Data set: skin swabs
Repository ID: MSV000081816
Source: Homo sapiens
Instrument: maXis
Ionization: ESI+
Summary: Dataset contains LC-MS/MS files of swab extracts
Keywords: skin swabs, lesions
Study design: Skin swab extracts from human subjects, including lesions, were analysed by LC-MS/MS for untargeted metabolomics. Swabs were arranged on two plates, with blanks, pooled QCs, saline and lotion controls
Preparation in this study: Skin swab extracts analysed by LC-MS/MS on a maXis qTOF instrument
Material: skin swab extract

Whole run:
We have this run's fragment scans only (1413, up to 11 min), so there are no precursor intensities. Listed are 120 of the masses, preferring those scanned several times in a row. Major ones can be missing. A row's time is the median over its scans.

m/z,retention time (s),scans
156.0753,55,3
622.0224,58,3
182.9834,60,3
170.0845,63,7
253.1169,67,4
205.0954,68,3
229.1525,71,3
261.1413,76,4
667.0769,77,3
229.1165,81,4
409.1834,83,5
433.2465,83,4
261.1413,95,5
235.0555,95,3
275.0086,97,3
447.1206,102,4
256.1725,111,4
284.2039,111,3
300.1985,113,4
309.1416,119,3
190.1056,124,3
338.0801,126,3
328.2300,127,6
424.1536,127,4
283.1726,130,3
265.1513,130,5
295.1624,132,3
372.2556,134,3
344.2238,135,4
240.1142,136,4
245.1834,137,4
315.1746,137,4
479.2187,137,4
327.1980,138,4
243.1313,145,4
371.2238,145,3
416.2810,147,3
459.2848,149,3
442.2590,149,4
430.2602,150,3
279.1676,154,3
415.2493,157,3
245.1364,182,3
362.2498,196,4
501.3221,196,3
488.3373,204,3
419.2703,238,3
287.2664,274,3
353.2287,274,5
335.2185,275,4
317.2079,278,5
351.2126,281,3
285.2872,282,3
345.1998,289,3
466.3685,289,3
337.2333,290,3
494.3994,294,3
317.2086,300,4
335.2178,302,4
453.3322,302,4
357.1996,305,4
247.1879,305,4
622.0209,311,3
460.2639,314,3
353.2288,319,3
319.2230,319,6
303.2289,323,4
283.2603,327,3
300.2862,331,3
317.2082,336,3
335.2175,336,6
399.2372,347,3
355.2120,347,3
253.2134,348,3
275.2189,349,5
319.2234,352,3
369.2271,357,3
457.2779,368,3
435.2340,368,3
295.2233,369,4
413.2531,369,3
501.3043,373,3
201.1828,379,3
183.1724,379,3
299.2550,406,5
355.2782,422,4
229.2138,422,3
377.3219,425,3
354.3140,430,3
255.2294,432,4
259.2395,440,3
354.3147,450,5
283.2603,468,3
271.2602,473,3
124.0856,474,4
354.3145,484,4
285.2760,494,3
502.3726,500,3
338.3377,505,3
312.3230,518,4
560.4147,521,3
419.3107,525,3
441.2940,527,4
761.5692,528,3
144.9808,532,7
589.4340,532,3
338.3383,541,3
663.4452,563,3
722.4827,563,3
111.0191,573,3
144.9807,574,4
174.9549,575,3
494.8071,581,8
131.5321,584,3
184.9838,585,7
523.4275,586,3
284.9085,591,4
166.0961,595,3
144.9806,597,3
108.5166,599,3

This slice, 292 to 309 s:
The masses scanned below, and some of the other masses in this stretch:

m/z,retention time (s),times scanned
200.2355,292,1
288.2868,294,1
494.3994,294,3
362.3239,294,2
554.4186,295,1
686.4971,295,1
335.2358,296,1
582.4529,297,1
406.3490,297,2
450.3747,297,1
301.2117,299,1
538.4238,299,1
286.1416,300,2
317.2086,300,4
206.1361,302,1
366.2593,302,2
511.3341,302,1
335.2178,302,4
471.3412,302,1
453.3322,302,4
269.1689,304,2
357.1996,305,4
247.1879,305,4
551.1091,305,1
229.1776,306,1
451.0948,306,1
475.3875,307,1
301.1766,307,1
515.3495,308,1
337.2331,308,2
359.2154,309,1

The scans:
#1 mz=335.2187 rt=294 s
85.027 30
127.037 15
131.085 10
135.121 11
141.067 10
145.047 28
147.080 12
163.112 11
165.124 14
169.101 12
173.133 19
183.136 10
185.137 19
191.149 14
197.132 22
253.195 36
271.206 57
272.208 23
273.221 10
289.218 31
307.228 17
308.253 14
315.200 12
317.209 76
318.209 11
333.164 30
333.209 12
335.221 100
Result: Best ion formula, uncertain: C20H31O4+. (p = 0.81).
Peak formulas, by exact mass:
- 335.221 precursor
- 317.209 C20H29O3+ loss of H2O
- 307.228 C19H31O3+ loss of CO
- 289.218 C19H29O2+ loss of CH2O2
- 273.221 C19H29O+ loss of CH2O3
- 271.206 C19H27O+ loss of CH2O2 + H2O
- 253.195 C19H25+
- 183.136 C11H19O2+
- 173.133 C13H17+
- 169.101 C13H13+
- 163.112 C11H15O+
- 147.080 C10H11O+
- 145.047 C6H9O4+
- 131.085 C10H11+
- 127.037 C6H7O3+
- 85.027 C4H5O2+

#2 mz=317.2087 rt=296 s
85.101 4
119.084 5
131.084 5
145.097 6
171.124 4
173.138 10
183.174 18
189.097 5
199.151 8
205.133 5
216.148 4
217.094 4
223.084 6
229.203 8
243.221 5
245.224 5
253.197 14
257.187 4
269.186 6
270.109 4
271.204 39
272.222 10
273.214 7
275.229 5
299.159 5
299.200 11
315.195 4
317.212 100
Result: Best ion formula, uncertain: C20H29O3+.

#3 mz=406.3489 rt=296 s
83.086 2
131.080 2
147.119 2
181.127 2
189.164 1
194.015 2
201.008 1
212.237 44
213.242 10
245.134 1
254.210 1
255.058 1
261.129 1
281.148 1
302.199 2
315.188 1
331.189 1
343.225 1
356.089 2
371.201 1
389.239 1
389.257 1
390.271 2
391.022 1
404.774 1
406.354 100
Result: C22H48NO5+; most likely C22H47NO5 as [M+H]+. No structure assigned. This scan alone may not settle the call. (p = 0.73).
Peak formulas, by exact mass:
- 406.354 precursor
- 212.237 C14H30N+
- 83.086 C6H11+
Candidates for C22H47NO5 [M+H]+, with the chance of each:
- CCCCCCCCCCCCNCCOCCOCCOCCOCCO (in silico) (17%)
- something else (83%)

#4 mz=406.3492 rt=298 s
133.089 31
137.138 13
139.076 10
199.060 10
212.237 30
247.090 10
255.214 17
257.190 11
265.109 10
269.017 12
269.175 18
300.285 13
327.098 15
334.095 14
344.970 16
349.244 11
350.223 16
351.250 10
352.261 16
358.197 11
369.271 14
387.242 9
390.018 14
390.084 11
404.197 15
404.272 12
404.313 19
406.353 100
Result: Best ion formula, uncertain: C22H48NO5+. This scan alone may not settle the call. Some main peaks are unassigned, so the spectrum may be mixed.

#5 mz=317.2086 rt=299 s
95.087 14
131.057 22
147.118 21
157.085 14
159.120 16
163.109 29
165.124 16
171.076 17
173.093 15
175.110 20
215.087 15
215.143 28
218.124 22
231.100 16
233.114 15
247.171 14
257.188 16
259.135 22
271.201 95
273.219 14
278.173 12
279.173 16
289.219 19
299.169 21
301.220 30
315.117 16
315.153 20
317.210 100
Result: Composition C20H29O3+; not identified further. This scan alone may not settle the call.

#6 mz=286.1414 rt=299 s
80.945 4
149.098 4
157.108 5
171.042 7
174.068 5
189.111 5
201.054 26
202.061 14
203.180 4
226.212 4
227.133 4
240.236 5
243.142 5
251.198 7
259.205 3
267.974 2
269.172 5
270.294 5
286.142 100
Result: Composition C17H20NO3+; not identified further. This scan alone may not settle the call.

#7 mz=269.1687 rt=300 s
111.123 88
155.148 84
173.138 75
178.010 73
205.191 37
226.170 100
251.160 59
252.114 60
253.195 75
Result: Best ion formula, uncertain: C13H26NaO4+. This ion alone may not settle the call.

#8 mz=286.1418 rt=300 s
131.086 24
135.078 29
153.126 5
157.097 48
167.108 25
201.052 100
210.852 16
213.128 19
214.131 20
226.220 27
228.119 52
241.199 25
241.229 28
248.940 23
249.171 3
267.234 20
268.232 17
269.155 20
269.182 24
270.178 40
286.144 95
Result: Composition C17H20NO3+; not identified further. This scan alone may not settle the call.

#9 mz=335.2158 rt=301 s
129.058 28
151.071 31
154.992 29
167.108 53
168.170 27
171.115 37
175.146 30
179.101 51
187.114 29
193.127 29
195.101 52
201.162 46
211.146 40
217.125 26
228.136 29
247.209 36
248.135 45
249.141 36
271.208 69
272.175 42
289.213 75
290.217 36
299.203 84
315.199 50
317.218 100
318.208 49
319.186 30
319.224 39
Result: Best ion formula, uncertain: C20H29O4+. What was isolated is the M+2 isotope of that ion.

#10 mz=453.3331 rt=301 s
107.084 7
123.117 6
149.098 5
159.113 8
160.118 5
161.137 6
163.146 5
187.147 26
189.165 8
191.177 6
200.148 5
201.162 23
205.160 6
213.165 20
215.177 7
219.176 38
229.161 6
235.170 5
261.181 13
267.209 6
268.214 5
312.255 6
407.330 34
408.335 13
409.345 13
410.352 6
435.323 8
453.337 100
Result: Best ion formula, uncertain: C30H45O3+. (p = 0.57).
Peak formulas, by exact mass:
- 453.337 precursor
- 435.323 C30H43O2+ loss of H2O
- 409.345 C29H45O+ loss of CO2
- 407.330 C29H43O+ loss of CH2O2
- 267.209 C20H27+
- 235.170 C15H23O2+
- 229.161 C16H21O+
- 219.176 C15H23O+
- 215.177 C16H23+
- 213.165 C16H21+
- 205.160 C14H21O+
- 201.162 C15H21+
- 191.177 C14H23+
- 189.165 C14H21+
- 187.147 C14H19+
- 163.146 C12H19+
- 123.117 C9H15+
- 107.084 C8H11+

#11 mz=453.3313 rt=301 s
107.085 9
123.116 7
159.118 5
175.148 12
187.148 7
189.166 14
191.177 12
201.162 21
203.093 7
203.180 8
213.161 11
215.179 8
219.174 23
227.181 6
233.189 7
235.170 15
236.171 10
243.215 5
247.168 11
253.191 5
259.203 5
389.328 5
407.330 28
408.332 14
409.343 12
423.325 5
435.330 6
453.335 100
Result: Composition C30H45O3+; not identified further. This scan alone may not settle the call. (p = 0.97).
Peak formulas, by exact mass:
- 453.335 precursor
- 423.325 C29H43O2+ loss of CH2O
- 409.343 C29H45O+ loss of CO2
- 407.330 C29H43O+ loss of CH2O2
- 259.203 C18H27O+
- 247.168 C16H23O2+
- 235.170 C15H23O2+
- 233.189 C16H25O+
- 227.181 C17H23+
- 219.174 C15H23O+
- 215.179 C16H23+
- 203.180 C15H23+
- 201.162 C15H21+
- 191.177 C14H23+
- 189.166 C14H21+
- 187.148 C14H19+
- 175.148 C13H19+
- 159.118 C12H15+
- 123.116 C9H15+
- 107.085 C8H11+

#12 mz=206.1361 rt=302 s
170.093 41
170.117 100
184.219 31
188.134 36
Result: C9H20NO4+; most likely C9H19NO4 as [M+H]+. No structure assigned. This scan alone may not settle the call. (p = 0.75).
Peak formulas, by exact mass:
- 170.117 C9H16NO2+ loss of 2 H2O
Candidates for C9H19NO4 [M+H]+, with the chance of each:
- Dexpanthenol, CC(C)(CO)C(O)C(=O)NCCCO (35%)
- CCCC(O)C1NC(CO)C(O)C1O (5%)
- 2-(hydroxymethyl)-6-propylpiperidine-3,4,5-triol, CCCC1NC(CO)C(O)C(O)C1O (4%)
- something else (56%)

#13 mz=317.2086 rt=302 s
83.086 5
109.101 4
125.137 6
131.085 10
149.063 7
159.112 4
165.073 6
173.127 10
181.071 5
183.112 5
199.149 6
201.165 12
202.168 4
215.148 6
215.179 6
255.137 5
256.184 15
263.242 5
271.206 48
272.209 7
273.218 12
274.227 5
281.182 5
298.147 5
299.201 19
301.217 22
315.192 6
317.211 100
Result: Best ion formula, uncertain: C20H29O3+. (p = 0.61).
Peak formulas, by exact mass:
- 317.211 precursor
- 299.201 C20H27O2+ loss of H2O
- 273.218 C19H29O+ loss of CO2
- 271.206 C19H27O+ loss of CH2O2
- 255.137 C17H19O2+
- 215.179 C16H23+
- 201.165 C15H21+
- 199.149 C15H19+
- 131.085 C10H11+
- 109.101 C8H13+
- 83.086 C6H11+

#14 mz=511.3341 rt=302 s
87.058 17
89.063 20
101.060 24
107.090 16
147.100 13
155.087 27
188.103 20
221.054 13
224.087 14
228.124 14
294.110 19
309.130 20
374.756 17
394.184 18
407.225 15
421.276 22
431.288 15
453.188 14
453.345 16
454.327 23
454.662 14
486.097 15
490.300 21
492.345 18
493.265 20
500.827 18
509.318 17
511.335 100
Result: Best ion formula, uncertain: C30H48NaO5+. This ion alone may not settle the call. Some main peaks are unassigned, so the spectrum may be mixed.

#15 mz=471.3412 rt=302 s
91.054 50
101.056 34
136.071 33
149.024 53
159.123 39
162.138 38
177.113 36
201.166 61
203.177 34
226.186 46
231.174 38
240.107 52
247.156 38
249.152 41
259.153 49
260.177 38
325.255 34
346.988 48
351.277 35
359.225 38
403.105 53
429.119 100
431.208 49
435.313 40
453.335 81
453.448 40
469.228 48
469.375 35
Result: Best ion formula, uncertain: C30H47O4+. This scan alone may not settle the call. Some main peaks are unassigned, so the spectrum may be mixed.

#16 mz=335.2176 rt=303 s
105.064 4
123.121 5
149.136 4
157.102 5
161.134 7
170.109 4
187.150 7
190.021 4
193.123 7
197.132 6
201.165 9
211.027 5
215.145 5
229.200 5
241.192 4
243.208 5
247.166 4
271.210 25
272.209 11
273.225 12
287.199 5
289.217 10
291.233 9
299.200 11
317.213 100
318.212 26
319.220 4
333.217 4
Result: C20H31O4+; most likely C20H30O4 as [M+H]+. No structure assigned. This scan alone may not settle the call. (p = 0.77).
Peak formulas, by exact mass:
- 317.213 C20H29O3+ loss of H2O
- 299.200 C20H27O2+ loss of 2 H2O
- 291.233 C19H31O2+ loss of CO2
- 289.217 C19H29O2+ loss of CH2O2
- 287.199 C19H27O2+ loss of CH4O2
- 243.208 C18H27+ loss of C2H4O4
- 241.192 C18H25+ loss of C2H6O4
- 215.145 C15H19O+
- 201.165 C15H21+
- 193.123 C12H17O2+
- 161.134 C12H17+
- 157.102 C12H13+
Candidates for C20H30O4 [M+H]+, with the chance of each:
- CC(C)C1(O)C=C2C(=O)CC3C(C)(C(=O)O)CCCC3(C)C2CC1 (7%)
- 9,13-Epidioxy-8(14)-abieten-18-oic acid, CC(C)C12C=C3CCC4C(C)(C(=O)O)CCCC4(C)C3(CC1)OO2 (5%)
- something else (88%)

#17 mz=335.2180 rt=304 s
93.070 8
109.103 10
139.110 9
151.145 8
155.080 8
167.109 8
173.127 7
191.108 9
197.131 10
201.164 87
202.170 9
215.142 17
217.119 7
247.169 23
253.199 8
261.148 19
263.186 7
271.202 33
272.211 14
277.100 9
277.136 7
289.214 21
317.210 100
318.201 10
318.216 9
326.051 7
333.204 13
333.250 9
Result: Best ion formula, uncertain: C20H31O4+. (p = 0.61).
Peak formulas, by exact mass:
- 317.210 C20H29O3+ loss of H2O
- 289.214 C19H29O2+ loss of CH2O2
- 271.202 C19H27O+ loss of CH2O2 + H2O
- 261.148 C16H21O3+ loss of C4H10O
- 247.169 C16H23O2+ loss of C4H8O2
- 217.119 C14H17O2+
- 215.142 C15H19O+
- 201.164 C15H21+
- 191.108 C12H15O2+
- 139.110 C9H15O+
- 109.103 C8H13+
- 93.070 C7H9+

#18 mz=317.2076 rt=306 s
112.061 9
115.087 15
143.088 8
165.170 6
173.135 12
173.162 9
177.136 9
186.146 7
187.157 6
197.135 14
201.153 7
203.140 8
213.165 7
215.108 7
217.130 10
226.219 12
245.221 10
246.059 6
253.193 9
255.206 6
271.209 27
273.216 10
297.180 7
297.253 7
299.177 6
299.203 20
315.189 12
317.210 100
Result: Best ion formula, uncertain: C20H29O3+. This scan alone may not settle the call.

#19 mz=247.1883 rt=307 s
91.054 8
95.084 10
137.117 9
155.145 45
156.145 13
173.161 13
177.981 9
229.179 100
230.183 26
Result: Probably MG 10:0, C13H26O4, as [M+H]+. This scan alone may not settle the call. (p = 0.87).
Peak formulas, by exact mass:
- 229.179 C13H25O3+ loss of H2O
- 95.084 C7H11+
- 91.054 C7H7+

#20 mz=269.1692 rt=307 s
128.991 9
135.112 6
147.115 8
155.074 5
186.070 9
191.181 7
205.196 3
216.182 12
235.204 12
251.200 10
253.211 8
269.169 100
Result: Appears at about the same time as scan 19, and together they fit one molecule, C13H26O4, as [M+H]+ there and [M+Na]+ here. The ion is then C13H26NaO4+.

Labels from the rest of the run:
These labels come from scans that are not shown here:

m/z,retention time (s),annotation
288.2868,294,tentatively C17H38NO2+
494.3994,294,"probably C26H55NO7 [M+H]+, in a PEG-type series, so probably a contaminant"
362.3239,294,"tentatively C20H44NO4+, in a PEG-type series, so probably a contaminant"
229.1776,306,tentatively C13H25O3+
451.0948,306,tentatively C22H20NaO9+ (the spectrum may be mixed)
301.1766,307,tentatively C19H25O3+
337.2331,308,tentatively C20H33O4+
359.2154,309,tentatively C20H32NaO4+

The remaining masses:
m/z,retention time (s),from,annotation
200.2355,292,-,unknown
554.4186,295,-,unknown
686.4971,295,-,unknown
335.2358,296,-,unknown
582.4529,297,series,"likely an ethoxylated polymer, in a series 44.026 Da apart in neutral mass"
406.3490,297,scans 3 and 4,"probably C22H47NO5 [M+H]+, in a PEG-type series, so probably a contaminant"
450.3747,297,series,"likely an ethoxylated polymer, in a series 44.026 Da apart in neutral mass"
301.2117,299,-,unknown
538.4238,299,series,"likely an ethoxylated polymer, in a series 44.026 Da apart in neutral mass"
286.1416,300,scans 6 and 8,probably C17H20NO3+
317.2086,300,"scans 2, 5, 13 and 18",tentatively C20H29O3+
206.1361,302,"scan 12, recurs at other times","probably C9H19NO4 [M+H]+ (perhaps background, or a peak's tail)"
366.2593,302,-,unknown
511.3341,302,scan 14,tentatively C30H48NaO5+ (the spectrum may be mixed)
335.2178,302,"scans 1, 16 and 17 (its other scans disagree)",probably C20H30O4 [M+H]+
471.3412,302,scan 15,tentatively C30H47O4+ (the spectrum may be mixed)
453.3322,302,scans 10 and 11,tentatively C30H45O3+
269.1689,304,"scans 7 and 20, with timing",probably [M+Na]+ of the molecule that gives 247.1879 (likely MG 10:0)
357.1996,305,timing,probably [M+Na]+ of the molecule that gives 335.2178 (C20H30O4)
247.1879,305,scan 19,"likely MG 10:0, C13H26O4 [M+H]+"
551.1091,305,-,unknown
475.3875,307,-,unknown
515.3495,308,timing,probably [2M+Na]+ of the molecule that gives 247.1879 (likely MG 10:0)

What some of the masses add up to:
- At 302 s, 2 masses probably come from one molecule, C20H30O4: 335.2178 [M+H]+ and 357.1996 [M+Na]+.
- At 305 s, 3 masses probably come from one molecule, likely MG 10:0 (C13H26O4): 247.1879 [M+H]+, 269.1689 [M+Na]+ and 515.3495 [2M+Na]+.